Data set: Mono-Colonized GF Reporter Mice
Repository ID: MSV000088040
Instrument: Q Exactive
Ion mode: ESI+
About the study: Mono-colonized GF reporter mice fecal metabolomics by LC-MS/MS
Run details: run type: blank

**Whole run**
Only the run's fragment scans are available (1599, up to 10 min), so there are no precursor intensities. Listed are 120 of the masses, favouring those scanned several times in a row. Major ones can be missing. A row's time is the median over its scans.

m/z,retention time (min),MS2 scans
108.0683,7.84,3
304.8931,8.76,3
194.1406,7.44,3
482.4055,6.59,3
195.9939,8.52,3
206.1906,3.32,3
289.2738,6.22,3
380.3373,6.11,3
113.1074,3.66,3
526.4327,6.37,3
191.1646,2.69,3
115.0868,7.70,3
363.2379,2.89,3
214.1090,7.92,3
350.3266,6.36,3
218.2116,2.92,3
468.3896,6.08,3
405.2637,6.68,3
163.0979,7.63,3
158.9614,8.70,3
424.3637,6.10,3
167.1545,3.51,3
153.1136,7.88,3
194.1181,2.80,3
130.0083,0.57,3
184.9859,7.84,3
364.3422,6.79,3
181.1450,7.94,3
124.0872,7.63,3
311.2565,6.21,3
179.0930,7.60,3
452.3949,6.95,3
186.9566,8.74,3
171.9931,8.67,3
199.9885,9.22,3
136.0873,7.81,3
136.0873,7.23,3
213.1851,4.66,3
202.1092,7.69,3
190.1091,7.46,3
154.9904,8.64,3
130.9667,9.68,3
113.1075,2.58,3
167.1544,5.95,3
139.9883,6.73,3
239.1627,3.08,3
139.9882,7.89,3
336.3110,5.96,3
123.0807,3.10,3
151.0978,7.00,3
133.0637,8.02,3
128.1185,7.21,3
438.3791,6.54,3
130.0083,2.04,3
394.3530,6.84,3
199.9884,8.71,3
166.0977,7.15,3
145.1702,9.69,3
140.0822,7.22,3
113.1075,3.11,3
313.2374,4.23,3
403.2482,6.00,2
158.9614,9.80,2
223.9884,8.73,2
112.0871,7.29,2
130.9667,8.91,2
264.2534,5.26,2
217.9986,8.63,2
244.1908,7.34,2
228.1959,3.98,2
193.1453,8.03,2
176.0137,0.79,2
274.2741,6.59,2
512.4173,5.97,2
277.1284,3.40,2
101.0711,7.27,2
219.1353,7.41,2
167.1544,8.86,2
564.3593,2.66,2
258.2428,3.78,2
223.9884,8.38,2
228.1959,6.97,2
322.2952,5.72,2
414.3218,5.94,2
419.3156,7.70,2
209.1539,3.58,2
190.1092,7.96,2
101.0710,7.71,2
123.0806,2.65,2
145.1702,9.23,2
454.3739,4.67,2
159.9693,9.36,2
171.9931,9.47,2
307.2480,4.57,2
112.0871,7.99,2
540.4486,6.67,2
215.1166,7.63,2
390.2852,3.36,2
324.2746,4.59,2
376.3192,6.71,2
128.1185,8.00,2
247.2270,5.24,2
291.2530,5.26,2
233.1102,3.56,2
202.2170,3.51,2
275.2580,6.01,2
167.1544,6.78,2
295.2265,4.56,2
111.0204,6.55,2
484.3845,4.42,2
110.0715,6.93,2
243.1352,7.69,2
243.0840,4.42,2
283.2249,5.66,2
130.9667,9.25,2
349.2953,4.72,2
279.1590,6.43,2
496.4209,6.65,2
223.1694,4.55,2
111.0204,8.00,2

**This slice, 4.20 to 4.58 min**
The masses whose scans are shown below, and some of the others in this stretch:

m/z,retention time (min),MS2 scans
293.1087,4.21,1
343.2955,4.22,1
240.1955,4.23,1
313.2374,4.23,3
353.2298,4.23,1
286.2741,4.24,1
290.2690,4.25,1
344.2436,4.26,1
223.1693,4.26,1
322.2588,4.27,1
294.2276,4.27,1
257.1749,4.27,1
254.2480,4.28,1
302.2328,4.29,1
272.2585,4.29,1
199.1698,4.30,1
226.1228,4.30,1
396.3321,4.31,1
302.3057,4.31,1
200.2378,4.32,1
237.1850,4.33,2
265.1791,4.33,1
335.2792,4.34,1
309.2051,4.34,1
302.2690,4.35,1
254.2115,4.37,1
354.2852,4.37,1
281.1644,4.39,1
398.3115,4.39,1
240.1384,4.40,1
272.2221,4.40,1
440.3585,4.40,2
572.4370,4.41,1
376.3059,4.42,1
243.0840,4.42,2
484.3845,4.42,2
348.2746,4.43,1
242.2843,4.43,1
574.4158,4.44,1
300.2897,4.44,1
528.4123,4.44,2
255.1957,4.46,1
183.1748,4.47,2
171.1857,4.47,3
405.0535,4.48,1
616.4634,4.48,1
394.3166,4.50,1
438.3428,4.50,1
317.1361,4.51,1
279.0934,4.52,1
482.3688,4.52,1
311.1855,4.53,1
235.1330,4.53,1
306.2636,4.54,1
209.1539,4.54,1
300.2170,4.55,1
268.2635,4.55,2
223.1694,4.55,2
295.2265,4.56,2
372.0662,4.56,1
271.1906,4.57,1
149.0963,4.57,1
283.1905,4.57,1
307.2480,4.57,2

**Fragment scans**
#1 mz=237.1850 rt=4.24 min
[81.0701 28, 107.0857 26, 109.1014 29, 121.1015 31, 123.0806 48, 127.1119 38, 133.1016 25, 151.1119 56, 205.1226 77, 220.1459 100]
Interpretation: C15H25O2+; most likely C15H24O2 as [M+H]+. No structure assigned. Confidence 0.95.
Peaks: m/z 151.1119 C10H15O+ (loss of C5H10O); m/z 133.1016 C10H13+; m/z 127.1119 C8H15O+; m/z 123.0806 C8H11O+; m/z 121.1015 C9H13+; m/z 109.1014 C8H13+; m/z 107.0857 C8H11+; m/z 81.0701 C6H9+

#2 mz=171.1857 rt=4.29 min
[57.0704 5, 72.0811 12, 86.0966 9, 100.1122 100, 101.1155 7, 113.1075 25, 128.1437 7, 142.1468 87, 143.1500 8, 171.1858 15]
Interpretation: C10H23N2+; most likely C10H22N2 as [M+H]+. No structure assigned. Confidence 0.88.
Peaks: m/z 171.1858 C10H23N2+ precursor; m/z 128.1437 C8H18N+ (loss of C2H5N); m/z 113.1075 C6H13N2+ (loss of C4H10); m/z 100.1122 C6H14N+ (loss of C4H9N); m/z 86.0966 C5H12N+ (loss of C5H11N); m/z 72.0811 C4H10N+ (loss of C6H13N); m/z 57.0704 C4H9+
Chance of each structure for C10H22N2 [M+H]+: N,N,N',N'-tetraethylethene-1,2-diamine, CCN(C=CN(CC)CC)CC 0.17; something else 0.83

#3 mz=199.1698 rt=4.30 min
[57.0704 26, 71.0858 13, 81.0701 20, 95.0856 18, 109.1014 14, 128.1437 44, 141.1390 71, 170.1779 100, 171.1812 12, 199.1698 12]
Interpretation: C12H23O2+; most likely C12H22O2 as [M+H]+. No structure assigned. Some main peaks are unassigned, so the spectrum may be mixed.

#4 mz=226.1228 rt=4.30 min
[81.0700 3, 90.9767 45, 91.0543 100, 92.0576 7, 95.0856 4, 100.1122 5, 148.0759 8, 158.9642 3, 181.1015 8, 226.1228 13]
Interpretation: Ion formula C15H16NO+; adduct and structure open. Confidence 1.00.
Peaks: m/z 226.1228 C15H16NO+ precursor; m/z 181.1015 C14H13+ (loss of CH3NO); m/z 148.0759 C9H10NO+ (loss of C6H6); m/z 95.0856 C7H11+; m/z 91.0543 C7H7+

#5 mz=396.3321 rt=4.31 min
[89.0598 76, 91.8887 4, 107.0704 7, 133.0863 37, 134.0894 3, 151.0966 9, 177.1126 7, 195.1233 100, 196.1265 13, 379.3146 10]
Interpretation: C20H46NO6+; most likely C20H42O6 as [M+NH4]+. No structure assigned. Confidence 0.93.
Peaks: m/z 195.1233 C8H19O5+; m/z 177.1126 C8H17O4+; m/z 151.0966 C6H15O4+; m/z 133.0863 C6H13O3+; m/z 107.0704 C4H11O3+; m/z 89.0598 C4H9O2+
Chance of each structure for C20H42O6 [M+NH4]+: OCCCCCCCCCCCCOCCOCCOCCOCCO 0.11; CCCCCCCCCCCC(O)OCCOCCOCCOCCO (in silico) 0.03; something else 0.86

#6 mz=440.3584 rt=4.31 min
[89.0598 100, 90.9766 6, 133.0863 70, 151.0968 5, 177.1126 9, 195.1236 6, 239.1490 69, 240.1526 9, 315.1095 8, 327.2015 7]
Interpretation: C22H50NO7+; most likely C22H46O7 as [M+NH4]+. No structure assigned. Confidence 0.93.
Peaks: m/z 239.1490 C10H23O6+; m/z 195.1236 C8H19O5+; m/z 177.1126 C8H17O4+; m/z 151.0968 C6H15O4+; m/z 133.0863 C6H13O3+; m/z 89.0598 C4H9O2+
Chance of each structure for C22H46O7 [M+NH4]+: OCCCCCCCCCCCCOCCOCCOCCOCCOCCO 0.21; CCCCCCCCCCC(O)COCCOCCOCCOCCOCCO 0.05; something else 0.74

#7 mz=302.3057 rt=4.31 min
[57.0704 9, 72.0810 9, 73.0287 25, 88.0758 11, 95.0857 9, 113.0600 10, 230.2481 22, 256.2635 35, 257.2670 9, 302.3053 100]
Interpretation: Ion formula C18H40NO2+; adduct and structure open. Confidence 1.00.
Peaks: m/z 302.3053 C18H40NO2+ precursor; m/z 256.2635 C16H34NO+ (loss of C2H6O); m/z 230.2481 C14H32NO+ (loss of C4H8O); m/z 95.0857 C7H11+; m/z 88.0758 C4H10NO+; m/z 73.0287 C3H5O2+; m/z 72.0810 C4H10N+; m/z 57.0704 C4H9+
Chance of each structure for C18H36O2 [M+NH4]+: stearic acid, CCCCCCCCCCCCCCCCCC(=O)O 0.27; something else 0.73

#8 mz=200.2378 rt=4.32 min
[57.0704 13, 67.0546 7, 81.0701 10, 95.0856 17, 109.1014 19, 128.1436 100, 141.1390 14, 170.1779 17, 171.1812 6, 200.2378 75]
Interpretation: Ion formula probably C13H30N+. This spectrum alone may not be enough to confirm it. Confidence 0.60.
Peaks: m/z 200.2378 C13H30N+ precursor; m/z 128.1436 C8H18N+ (loss of C5H12); m/z 57.0704 C4H9+

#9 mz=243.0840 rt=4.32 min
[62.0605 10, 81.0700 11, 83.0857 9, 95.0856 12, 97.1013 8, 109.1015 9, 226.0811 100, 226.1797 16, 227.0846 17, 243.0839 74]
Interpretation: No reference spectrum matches. No confident formula. Fragments with one fitting formula: 83.0857 C6H11+, 81.0700 C6H9+, 62.0605 C2H8NO+.

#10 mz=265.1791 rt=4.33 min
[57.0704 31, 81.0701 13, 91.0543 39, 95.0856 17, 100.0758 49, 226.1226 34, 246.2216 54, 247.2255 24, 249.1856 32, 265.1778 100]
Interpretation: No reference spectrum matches. No confident formula. Fragments with one fitting formula: 100.0758 C5H10NO+, 95.0856 C7H11+, 91.0543 C7H7+, 81.0701 C6H9+, 57.0704 C4H9+.

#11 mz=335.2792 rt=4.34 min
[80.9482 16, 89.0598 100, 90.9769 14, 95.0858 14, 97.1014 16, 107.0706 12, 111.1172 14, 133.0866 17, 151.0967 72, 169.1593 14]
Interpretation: C18H39O5+; most likely C18H38O5 as [M+H]+. No structure assigned. Confidence 0.98.
Peaks: m/z 169.1593 C11H21O+; m/z 151.0967 C6H15O4+; m/z 111.1172 C8H15+; m/z 107.0706 C4H11O3+; m/z 97.1014 C7H13+; m/z 95.0858 C7H11+
Chance of each structure for C18H38O5 [M+H]+: 12-[2-[2-(2-hydroxyethoxy)ethoxy]ethoxy]dodecan-1-ol, OCCCCCCCCCCCCOCCOCCOCCO 0.08; 1-[2-[2-(2-hydroxyethoxy)ethoxy]ethoxy]dodecan-2-ol, CCCCCCCCCCC(O)COCCOCCOCCO 0.07; CCCCCCCCCCCC(O)OCCOCCOCCO (in silico) 0.03; something else 0.82

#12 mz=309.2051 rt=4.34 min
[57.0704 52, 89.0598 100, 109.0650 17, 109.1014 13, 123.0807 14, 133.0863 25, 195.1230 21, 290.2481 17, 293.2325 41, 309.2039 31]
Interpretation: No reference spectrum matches. No confident formula. Fragments with one fitting formula: 133.0863 C6H13O3+, 123.0807 C8H11O+, 109.1014 C8H13+, 109.0650 C7H9O+, 89.0598 C4H9O2+, 57.0704 C4H9+.

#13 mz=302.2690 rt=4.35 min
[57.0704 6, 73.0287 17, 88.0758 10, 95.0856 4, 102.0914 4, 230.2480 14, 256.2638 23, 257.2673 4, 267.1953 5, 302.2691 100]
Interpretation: Ion formula C17H36NO3+; adduct and structure open. Confidence 1.00.
Peaks: m/z 302.2691 C17H36NO3+ precursor; m/z 256.2638 C16H34NO+ (loss of CH2O2); m/z 230.2480 C14H32NO+ (loss of C3H4O2); m/z 102.0914 C5H12NO+; m/z 95.0856 C7H11+; m/z 88.0758 C4H10NO+; m/z 73.0287 C3H5O2+; m/z 57.0704 C4H9+

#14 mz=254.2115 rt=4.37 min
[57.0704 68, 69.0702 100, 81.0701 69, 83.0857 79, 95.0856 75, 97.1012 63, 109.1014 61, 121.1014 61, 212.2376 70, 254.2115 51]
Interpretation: Appears at about the same time as scan 1, and the two masses fit one molecule, C15H24O2, as [M+H]+ there and [M+NH4]+ here. The ion is then C15H28NO2+.
Peaks: m/z 254.2115 C15H28NO2+ precursor; m/z 121.1014 C9H13+; m/z 109.1014 C8H13+; m/z 97.1012 C7H13+; m/z 95.0856 C7H11+; m/z 83.0857 C6H11+; m/z 81.0701 C6H9+; m/z 69.0702 C5H9+; m/z 57.0704 C4H9+

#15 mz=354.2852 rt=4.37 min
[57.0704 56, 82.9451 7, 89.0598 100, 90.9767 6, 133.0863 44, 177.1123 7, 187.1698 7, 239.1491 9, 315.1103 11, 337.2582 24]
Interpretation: C17H40NO6+; most likely C17H36O6 as [M+NH4]+. No structure assigned. Confidence 0.98. Class: Organooxygen compounds.
Peaks: m/z 337.2582 C17H37O6+ (loss of NH3); m/z 239.1491 C10H23O6+; m/z 187.1698 C11H23O2+; m/z 177.1123 C8H17O4+; m/z 133.0863 C6H13O3+; m/z 89.0598 C4H9O2+; m/z 57.0704 C4H9+
Chance of each structure for C17H36O6 [M+NH4]+: 2-[2-[2-[2-(2-heptoxyethoxy)ethoxy]ethoxy]ethoxy]ethanol, CCCCCCCOCCOCCOCCOCCOCCO 0.17; CCC(C)CCCOCCOCCOCCOCCOCCO 0.06; CC(C)CCCCOCCOCCOCCOCCOCCO 0.05; something else 0.72

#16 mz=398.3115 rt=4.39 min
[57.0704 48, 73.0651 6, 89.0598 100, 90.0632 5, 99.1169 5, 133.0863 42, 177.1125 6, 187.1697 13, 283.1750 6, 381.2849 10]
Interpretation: C19H44NO7+; most likely C19H40O7 as [M+NH4]+. No structure assigned. Confidence 0.99. Class: Organooxygen compounds.
Peaks: m/z 381.2849 C19H41O7+ (loss of NH3); m/z 283.1750 C12H27O7+; m/z 187.1697 C11H23O2+; m/z 177.1125 C8H17O4+; m/z 133.0863 C6H13O3+; m/z 99.1169 C7H15+; m/z 89.0598 C4H9O2+; m/z 73.0651 C4H9O+; m/z 57.0704 C4H9+
Chance of each structure for C19H40O7 [M+NH4]+: CCCCCCCOCCOCCOCCOCCOCCOCCO 0.35; something else 0.65

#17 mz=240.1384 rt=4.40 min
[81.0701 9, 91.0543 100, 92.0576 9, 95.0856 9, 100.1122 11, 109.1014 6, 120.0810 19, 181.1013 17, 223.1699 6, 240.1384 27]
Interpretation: C16H18NO+; most likely C16H17NO as [M+H]+. No structure assigned. Confidence 0.98.
Peaks: m/z 240.1384 C16H18NO+ precursor; m/z 181.1013 C14H13+ (loss of C2H5NO); m/z 120.0810 C8H10N+; m/z 109.1014 C8H13+; m/z 95.0856 C7H11+; m/z 91.0543 C7H7+; m/z 81.0701 C6H9+
Chance of each structure for C16H17NO [M+H]+: N,N-dibenzylacetamide, CC(=O)N(Cc1ccccc1)Cc1ccccc1 0.46; something else 0.54

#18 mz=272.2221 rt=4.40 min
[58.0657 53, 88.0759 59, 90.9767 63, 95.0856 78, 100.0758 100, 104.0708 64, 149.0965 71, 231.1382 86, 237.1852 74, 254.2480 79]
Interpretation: Ion formula C15H30NO3+; adduct and structure open. Confidence 0.99.
Peaks: m/z 237.1852 C15H25O2+ (loss of H2O + NH3); m/z 149.0965 C10H13O+; m/z 95.0856 C7H11+

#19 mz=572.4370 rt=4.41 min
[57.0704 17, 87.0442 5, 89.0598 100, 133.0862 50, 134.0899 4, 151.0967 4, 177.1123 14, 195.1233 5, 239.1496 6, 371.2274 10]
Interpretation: C28H62NO10+; most likely C28H58O10 as [M+NH4]+. No structure assigned. Confidence 0.95.
Peaks: m/z 371.2274 C16H35O9+; m/z 239.1496 C10H23O6+; m/z 195.1233 C8H19O5+; m/z 177.1123 C8H17O4+; m/z 151.0967 C6H15O4+; m/z 133.0862 C6H13O3+; m/z 89.0598 C4H9O2+; m/z 87.0442 C4H7O2+; m/z 57.0704 C4H9+
Chance of each structure for C28H58O10 [M+NH4]+: CCCCCCCCCCC(O)COCCOCCOCCOCCOCCOCCOCCOCCO 0.19; OCCCCCCCCCCCCOCCOCCOCCOCCOCCOCCOCCOCCO (in silico) 0.11; something else 0.70

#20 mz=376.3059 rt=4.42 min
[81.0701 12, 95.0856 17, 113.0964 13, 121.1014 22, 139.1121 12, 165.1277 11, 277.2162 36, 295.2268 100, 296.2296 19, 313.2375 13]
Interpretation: C20H42NO5+; most likely C20H38O5 as [M+NH4]+. No structure assigned. Confidence 0.93.
Peaks: m/z 313.2375 C18H33O4+; m/z 295.2268 C18H31O3+; m/z 277.2162 C18H29O2+; m/z 165.1277 C11H17O+; m/z 139.1121 C9H15O+; m/z 121.1014 C9H13+; m/z 113.0964 C7H13O+; m/z 95.0856 C7H11+; m/z 81.0701 C6H9+

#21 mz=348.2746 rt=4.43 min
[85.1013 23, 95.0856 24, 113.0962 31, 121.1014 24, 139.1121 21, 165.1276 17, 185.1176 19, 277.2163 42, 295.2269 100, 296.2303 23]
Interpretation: A weak lead: FA 18:1;O3, C18H34O5, [M+NH4]+. Confidence 0.57.
Peaks: m/z 295.2269 C18H31O3+ (loss of 2 H2O + NH3); m/z 277.2163 C18H29O2+; m/z 185.1176 C10H17O3+; m/z 165.1276 C11H17O+; m/z 139.1121 C9H15O+; m/z 121.1014 C9H13+; m/z 113.0962 C7H13O+; m/z 95.0856 C7H11+; m/z 85.1013 C6H13+

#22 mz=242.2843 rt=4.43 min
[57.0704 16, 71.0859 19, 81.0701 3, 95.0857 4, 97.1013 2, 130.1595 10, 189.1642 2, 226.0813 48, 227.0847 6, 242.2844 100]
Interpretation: Ion formula C16H36N+; adduct and structure open.

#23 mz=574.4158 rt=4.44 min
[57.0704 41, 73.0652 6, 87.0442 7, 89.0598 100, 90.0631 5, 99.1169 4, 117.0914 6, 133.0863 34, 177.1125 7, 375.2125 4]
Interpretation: Tentatively CCCCCCCOCCOCCOCCOCCOCCOCCOCCOCCOCCOCCO (C27H56O11, [M+NH4]+). Confidence 0.63. Class: Organooxygen compounds.
Peaks: m/z 177.1125 C8H17O4+; m/z 133.0863 C6H13O3+; m/z 117.0914 C6H13O2+; m/z 89.0598 C4H9O2+; m/z 87.0442 C4H7O2+; m/z 73.0652 C4H9O+; m/z 57.0704 C4H9+
Chance of each structure for C27H56O11 [M+NH4]+: CCCCCCCOCCOCCOCCOCCOCCOCCOCCOCCOCCOCCO 0.63; something else 0.37

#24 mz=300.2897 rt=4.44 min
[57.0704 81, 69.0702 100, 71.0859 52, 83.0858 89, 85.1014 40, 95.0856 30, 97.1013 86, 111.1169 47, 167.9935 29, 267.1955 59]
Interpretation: Ion formula C18H38NO2+; adduct and structure open. Confidence 0.94.
Peaks: m/z 111.1169 C8H15+; m/z 97.1013 C7H13+; m/z 95.0856 C7H11+; m/z 85.1014 C6H13+; m/z 83.0858 C6H11+; m/z 71.0859 C5H11+; m/z 69.0702 C5H9+; m/z 57.0704 C4H9+

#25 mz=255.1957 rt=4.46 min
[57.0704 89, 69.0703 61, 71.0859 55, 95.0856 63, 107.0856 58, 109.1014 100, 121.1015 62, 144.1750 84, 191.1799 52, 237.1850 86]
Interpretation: Tentatively 6-Acetoxydihydrotheaspirane, CC(=O)OC1(C)CCCC(C)(C)C12CCC(C)O2 (C15H26O3, [M+H]+). Confidence 0.66.
Peaks: m/z 237.1850 C15H25O2+ (loss of H2O); m/z 191.1799 C14H23+ (loss of CH2O2 + H2O); m/z 121.1015 C9H13+; m/z 109.1014 C8H13+; m/z 107.0856 C8H11+; m/z 95.0856 C7H11+; m/z 71.0859 C5H11+; m/z 69.0703 C5H9+; m/z 57.0704 C4H9+
Chance of each structure for C15H26O3 [M+H]+: 6-Acetoxydihydrotheaspirane, CC(=O)OC1(C)CCCC(C)(C)C12CCC(C)O2 0.66; something else 0.34

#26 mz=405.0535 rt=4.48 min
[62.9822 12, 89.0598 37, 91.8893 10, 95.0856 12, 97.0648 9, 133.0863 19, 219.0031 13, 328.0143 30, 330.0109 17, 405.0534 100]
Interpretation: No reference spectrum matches. Ranked ion formulas (unconfirmed): C13H17N4O7S2+ 0.22. Fragments with one fitting formula: 133.0863 C6H13O3+, 97.0648 C6H9O+, 95.0856 C7H11+, 89.0598 C4H9O2+.

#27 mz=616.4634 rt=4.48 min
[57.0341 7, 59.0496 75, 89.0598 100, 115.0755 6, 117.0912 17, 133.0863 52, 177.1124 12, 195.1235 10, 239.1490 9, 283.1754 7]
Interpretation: C30H66NO11+; most likely C30H62O11 as [M+NH4]+. No structure assigned. Confidence 0.88.
Peaks: m/z 283.1754 C12H27O7+; m/z 239.1490 C10H23O6+; m/z 195.1235 C8H19O5+; m/z 177.1124 C8H17O4+; m/z 133.0863 C6H13O3+; m/z 117.0912 C6H13O2+; m/z 115.0755 C6H11O2+; m/z 89.0598 C4H9O2+; m/z 59.0496 C3H7O+; m/z 57.0341 C3H5O+

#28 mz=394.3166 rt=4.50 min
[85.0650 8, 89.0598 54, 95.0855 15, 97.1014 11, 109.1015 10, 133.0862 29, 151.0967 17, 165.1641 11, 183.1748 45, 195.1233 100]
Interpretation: C20H44NO6+; most likely C20H40O6 as [M+NH4]+. No structure assigned. Confidence 0.93.
Peaks: m/z 195.1233 C8H19O5+; m/z 183.1748 C12H23O+; m/z 165.1641 C12H21+; m/z 151.0967 C6H15O4+; m/z 133.0862 C6H13O3+; m/z 109.1015 C8H13+; m/z 97.1014 C7H13+; m/z 95.0855 C7H11+; m/z 89.0598 C4H9O2+; m/z 85.0650 C5H9O+

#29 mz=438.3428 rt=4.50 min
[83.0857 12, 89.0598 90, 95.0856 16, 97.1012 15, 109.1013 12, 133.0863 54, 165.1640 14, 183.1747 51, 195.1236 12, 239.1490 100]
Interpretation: C22H48NO7+; most likely C22H44O7 as [M+NH4]+. No structure assigned. Confidence 0.96. Class: Organooxygen compounds.
Peaks: m/z 239.1490 C10H23O6+; m/z 195.1236 C8H19O5+; m/z 183.1747 C12H23O+; m/z 165.1640 C12H21+; m/z 133.0863 C6H13O3+; m/z 109.1013 C8H13+; m/z 97.1012 C7H13+; m/z 95.0856 C7H11+; m/z 89.0598 C4H9O2+; m/z 83.0857 C6H11+

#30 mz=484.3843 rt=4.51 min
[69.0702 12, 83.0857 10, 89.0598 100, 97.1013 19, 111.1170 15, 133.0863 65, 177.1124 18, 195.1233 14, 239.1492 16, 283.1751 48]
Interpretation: C24H54NO8+; most likely C24H50O8 as [M+NH4]+. No structure assigned. Confidence 0.94.
Peaks: m/z 283.1751 C12H27O7+; m/z 239.1492 C10H23O6+; m/z 195.1233 C8H19O5+; m/z 177.1124 C8H17O4+; m/z 133.0863 C6H13O3+; m/z 111.1170 C8H15+; m/z 97.1013 C7H13+; m/z 89.0598 C4H9O2+; m/z 83.0857 C6H11+; m/z 69.0702 C5H9+
Chance of each structure for C24H50O8 [M+NH4]+: OCCCCCCCCCCCCOCCOCCOCCOCCOCCOCCO 0.26; CCCCCCCCCCC(O)COCCOCCOCCOCCOCCOCCO 0.06; something else 0.68

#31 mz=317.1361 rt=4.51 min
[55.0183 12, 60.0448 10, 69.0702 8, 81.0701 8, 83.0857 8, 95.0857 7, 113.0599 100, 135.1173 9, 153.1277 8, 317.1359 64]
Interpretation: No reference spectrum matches. No confident formula. Fragments with one fitting formula: 153.1277 C10H17O+, 135.1173 C10H15+, 113.0599 C6H9O2+, 95.0857 C7H11+, 83.0857 C6H11+, 81.0701 C6H9+, 69.0702 C5H9+, 60.0448 C2H6NO+, 55.0183 C3H3O+.

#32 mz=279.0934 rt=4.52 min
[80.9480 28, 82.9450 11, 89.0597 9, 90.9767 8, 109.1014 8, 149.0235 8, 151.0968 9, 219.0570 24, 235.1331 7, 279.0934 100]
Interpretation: Ion formula probably C18H16OP+. A better scan would help confirm this.

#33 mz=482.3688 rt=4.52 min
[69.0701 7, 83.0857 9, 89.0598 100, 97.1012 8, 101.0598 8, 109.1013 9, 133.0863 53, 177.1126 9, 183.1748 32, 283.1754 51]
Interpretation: C24H52NO8+; most likely C24H48O8 as [M+NH4]+. No structure assigned. Confidence 0.98.
Peaks: m/z 283.1754 C12H27O7+; m/z 183.1748 C12H23O+; m/z 177.1126 C8H17O4+; m/z 133.0863 C6H13O3+; m/z 109.1013 C8H13+; m/z 101.0598 C5H9O2+; m/z 97.1012 C7H13+; m/z 89.0598 C4H9O2+; m/z 83.0857 C6H11+; m/z 69.0701 C5H9+

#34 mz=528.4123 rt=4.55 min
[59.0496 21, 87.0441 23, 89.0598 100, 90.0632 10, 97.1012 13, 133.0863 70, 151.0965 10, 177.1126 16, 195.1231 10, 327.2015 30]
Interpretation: C26H58NO9+; most likely C26H54O9 as [M+NH4]+. No structure assigned. Confidence 0.95.
Peaks: m/z 327.2015 C14H31O8+; m/z 195.1231 C8H19O5+; m/z 177.1126 C8H17O4+; m/z 151.0965 C6H15O4+; m/z 133.0863 C6H13O3+; m/z 97.1012 C7H13+; m/z 89.0598 C4H9O2+; m/z 87.0441 C4H7O2+; m/z 59.0496 C3H7O+
Chance of each structure for C26H54O9 [M+NH4]+: CCCCCCCCCCC(O)COCCOCCOCCOCCOCCOCCOCCO 0.15; OCCCCCCCCCCCCOCCOCCOCCOCCOCCOCCOCCO (in silico) 0.05; CCCCCCCCCCCC(O)OCCOCCOCCOCCOCCOCCOCCO (in silico) 0.03; something else 0.77

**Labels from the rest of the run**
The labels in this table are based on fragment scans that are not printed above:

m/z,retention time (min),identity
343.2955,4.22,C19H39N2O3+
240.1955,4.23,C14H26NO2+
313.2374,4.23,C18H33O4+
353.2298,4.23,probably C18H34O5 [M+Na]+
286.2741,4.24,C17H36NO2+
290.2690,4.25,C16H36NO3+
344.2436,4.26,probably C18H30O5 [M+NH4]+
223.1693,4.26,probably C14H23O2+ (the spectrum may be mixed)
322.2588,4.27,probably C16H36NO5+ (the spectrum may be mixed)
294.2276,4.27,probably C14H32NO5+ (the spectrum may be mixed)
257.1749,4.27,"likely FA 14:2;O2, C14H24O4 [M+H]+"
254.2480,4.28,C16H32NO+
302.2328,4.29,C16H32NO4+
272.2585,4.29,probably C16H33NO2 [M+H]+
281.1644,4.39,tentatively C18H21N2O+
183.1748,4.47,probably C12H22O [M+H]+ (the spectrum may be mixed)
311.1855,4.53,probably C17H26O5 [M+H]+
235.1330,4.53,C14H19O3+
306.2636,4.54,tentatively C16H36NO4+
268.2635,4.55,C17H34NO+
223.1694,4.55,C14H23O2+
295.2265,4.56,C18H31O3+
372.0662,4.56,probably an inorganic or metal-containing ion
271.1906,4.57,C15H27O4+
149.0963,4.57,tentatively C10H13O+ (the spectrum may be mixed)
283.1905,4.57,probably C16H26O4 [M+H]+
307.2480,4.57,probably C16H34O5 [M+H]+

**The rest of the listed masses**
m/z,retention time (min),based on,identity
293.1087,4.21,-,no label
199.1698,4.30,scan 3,probably C12H22O2 [M+H]+ (the spectrum may be mixed)
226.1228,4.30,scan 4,C15H16NO+
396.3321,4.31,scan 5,"probably C20H42O6 [M+NH4]+, in a PEG-type series, so probably a contaminant"
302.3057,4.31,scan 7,C18H40NO2+
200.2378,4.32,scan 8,tentatively C13H30N+
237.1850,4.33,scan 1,probably C15H24O2 [M+H]+
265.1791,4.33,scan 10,no label
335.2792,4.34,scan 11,probably C18H38O5 [M+H]+
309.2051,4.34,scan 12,no label
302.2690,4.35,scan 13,C17H36NO3+
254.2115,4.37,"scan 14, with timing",probably [M+NH4]+ of the molecule that gives 237.1850 (C15H24O2)
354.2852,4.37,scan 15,probably C17H36O6 [M+NH4]+
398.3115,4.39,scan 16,probably C19H40O7 [M+NH4]+
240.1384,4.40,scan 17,probably C16H17NO [M+H]+
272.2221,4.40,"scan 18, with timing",probably [M+NH4]+ of the molecule that gives 255.1957 (tentatively 6-Acetoxydihydrotheaspirane)
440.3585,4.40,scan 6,"probably C22H46O7 [M+NH4]+, in a PEG-type series, so probably a contaminant"
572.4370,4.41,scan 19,"probably C28H58O10 [M+NH4]+, in a PEG-type series, so probably a contaminant"
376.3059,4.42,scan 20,probably C20H38O5 [M+NH4]+
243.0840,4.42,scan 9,no label
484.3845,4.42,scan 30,"probably C24H50O8 [M+NH4]+, in a PEG-type series, so probably a contaminant"
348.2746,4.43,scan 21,"tentatively FA 18:1;O3, C18H34O5 [M+NH4]+"
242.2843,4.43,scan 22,probably C16H36N+
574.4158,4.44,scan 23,"tentatively CCCCCCCOCCOCCOCCOCCOCCOCCOCCOCCOCCOCCO, C27H56O11 [M+NH4]+, usually a lab contaminant"
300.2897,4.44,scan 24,C18H38NO2+
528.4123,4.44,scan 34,"probably C26H54O9 [M+NH4]+, in a PEG-type series, so probably a contaminant"
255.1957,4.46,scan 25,"tentatively 6-Acetoxydihydrotheaspirane, C15H26O3 [M+H]+"
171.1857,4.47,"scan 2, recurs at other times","probably C10H22N2 [M+H]+ (perhaps background, or a peak's tail)"
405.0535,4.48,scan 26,no label
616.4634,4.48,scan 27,"probably C30H62O11 [M+NH4]+, in a PEG-type series, so probably a contaminant"
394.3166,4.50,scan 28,probably C20H40O6 [M+NH4]+
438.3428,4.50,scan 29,probably C22H44O7 [M+NH4]+
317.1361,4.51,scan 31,no label
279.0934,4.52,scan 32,tentatively C18H16OP+
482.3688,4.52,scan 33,probably C24H48O8 [M+NH4]+
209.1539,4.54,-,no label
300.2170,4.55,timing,probably [M+NH4]+ of the molecule that gives 283.1905 (C16H26O4)

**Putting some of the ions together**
- At 4.33 min, 2 masses probably come from one molecule, C15H24O2: 237.1850 [M+H]+ and 254.2115 [M+NH4]+.
- At 4.46 min, 2 masses probably come from one molecule, tentatively 6-Acetoxydihydrotheaspirane (C15H26O3): 255.1957 [M+H]+ and 272.2221 [M+NH4]+.
- At 4.57 min, 2 masses probably come from one molecule, C16H26O4: 283.1905 [M+H]+ and 300.2170 [M+NH4]+.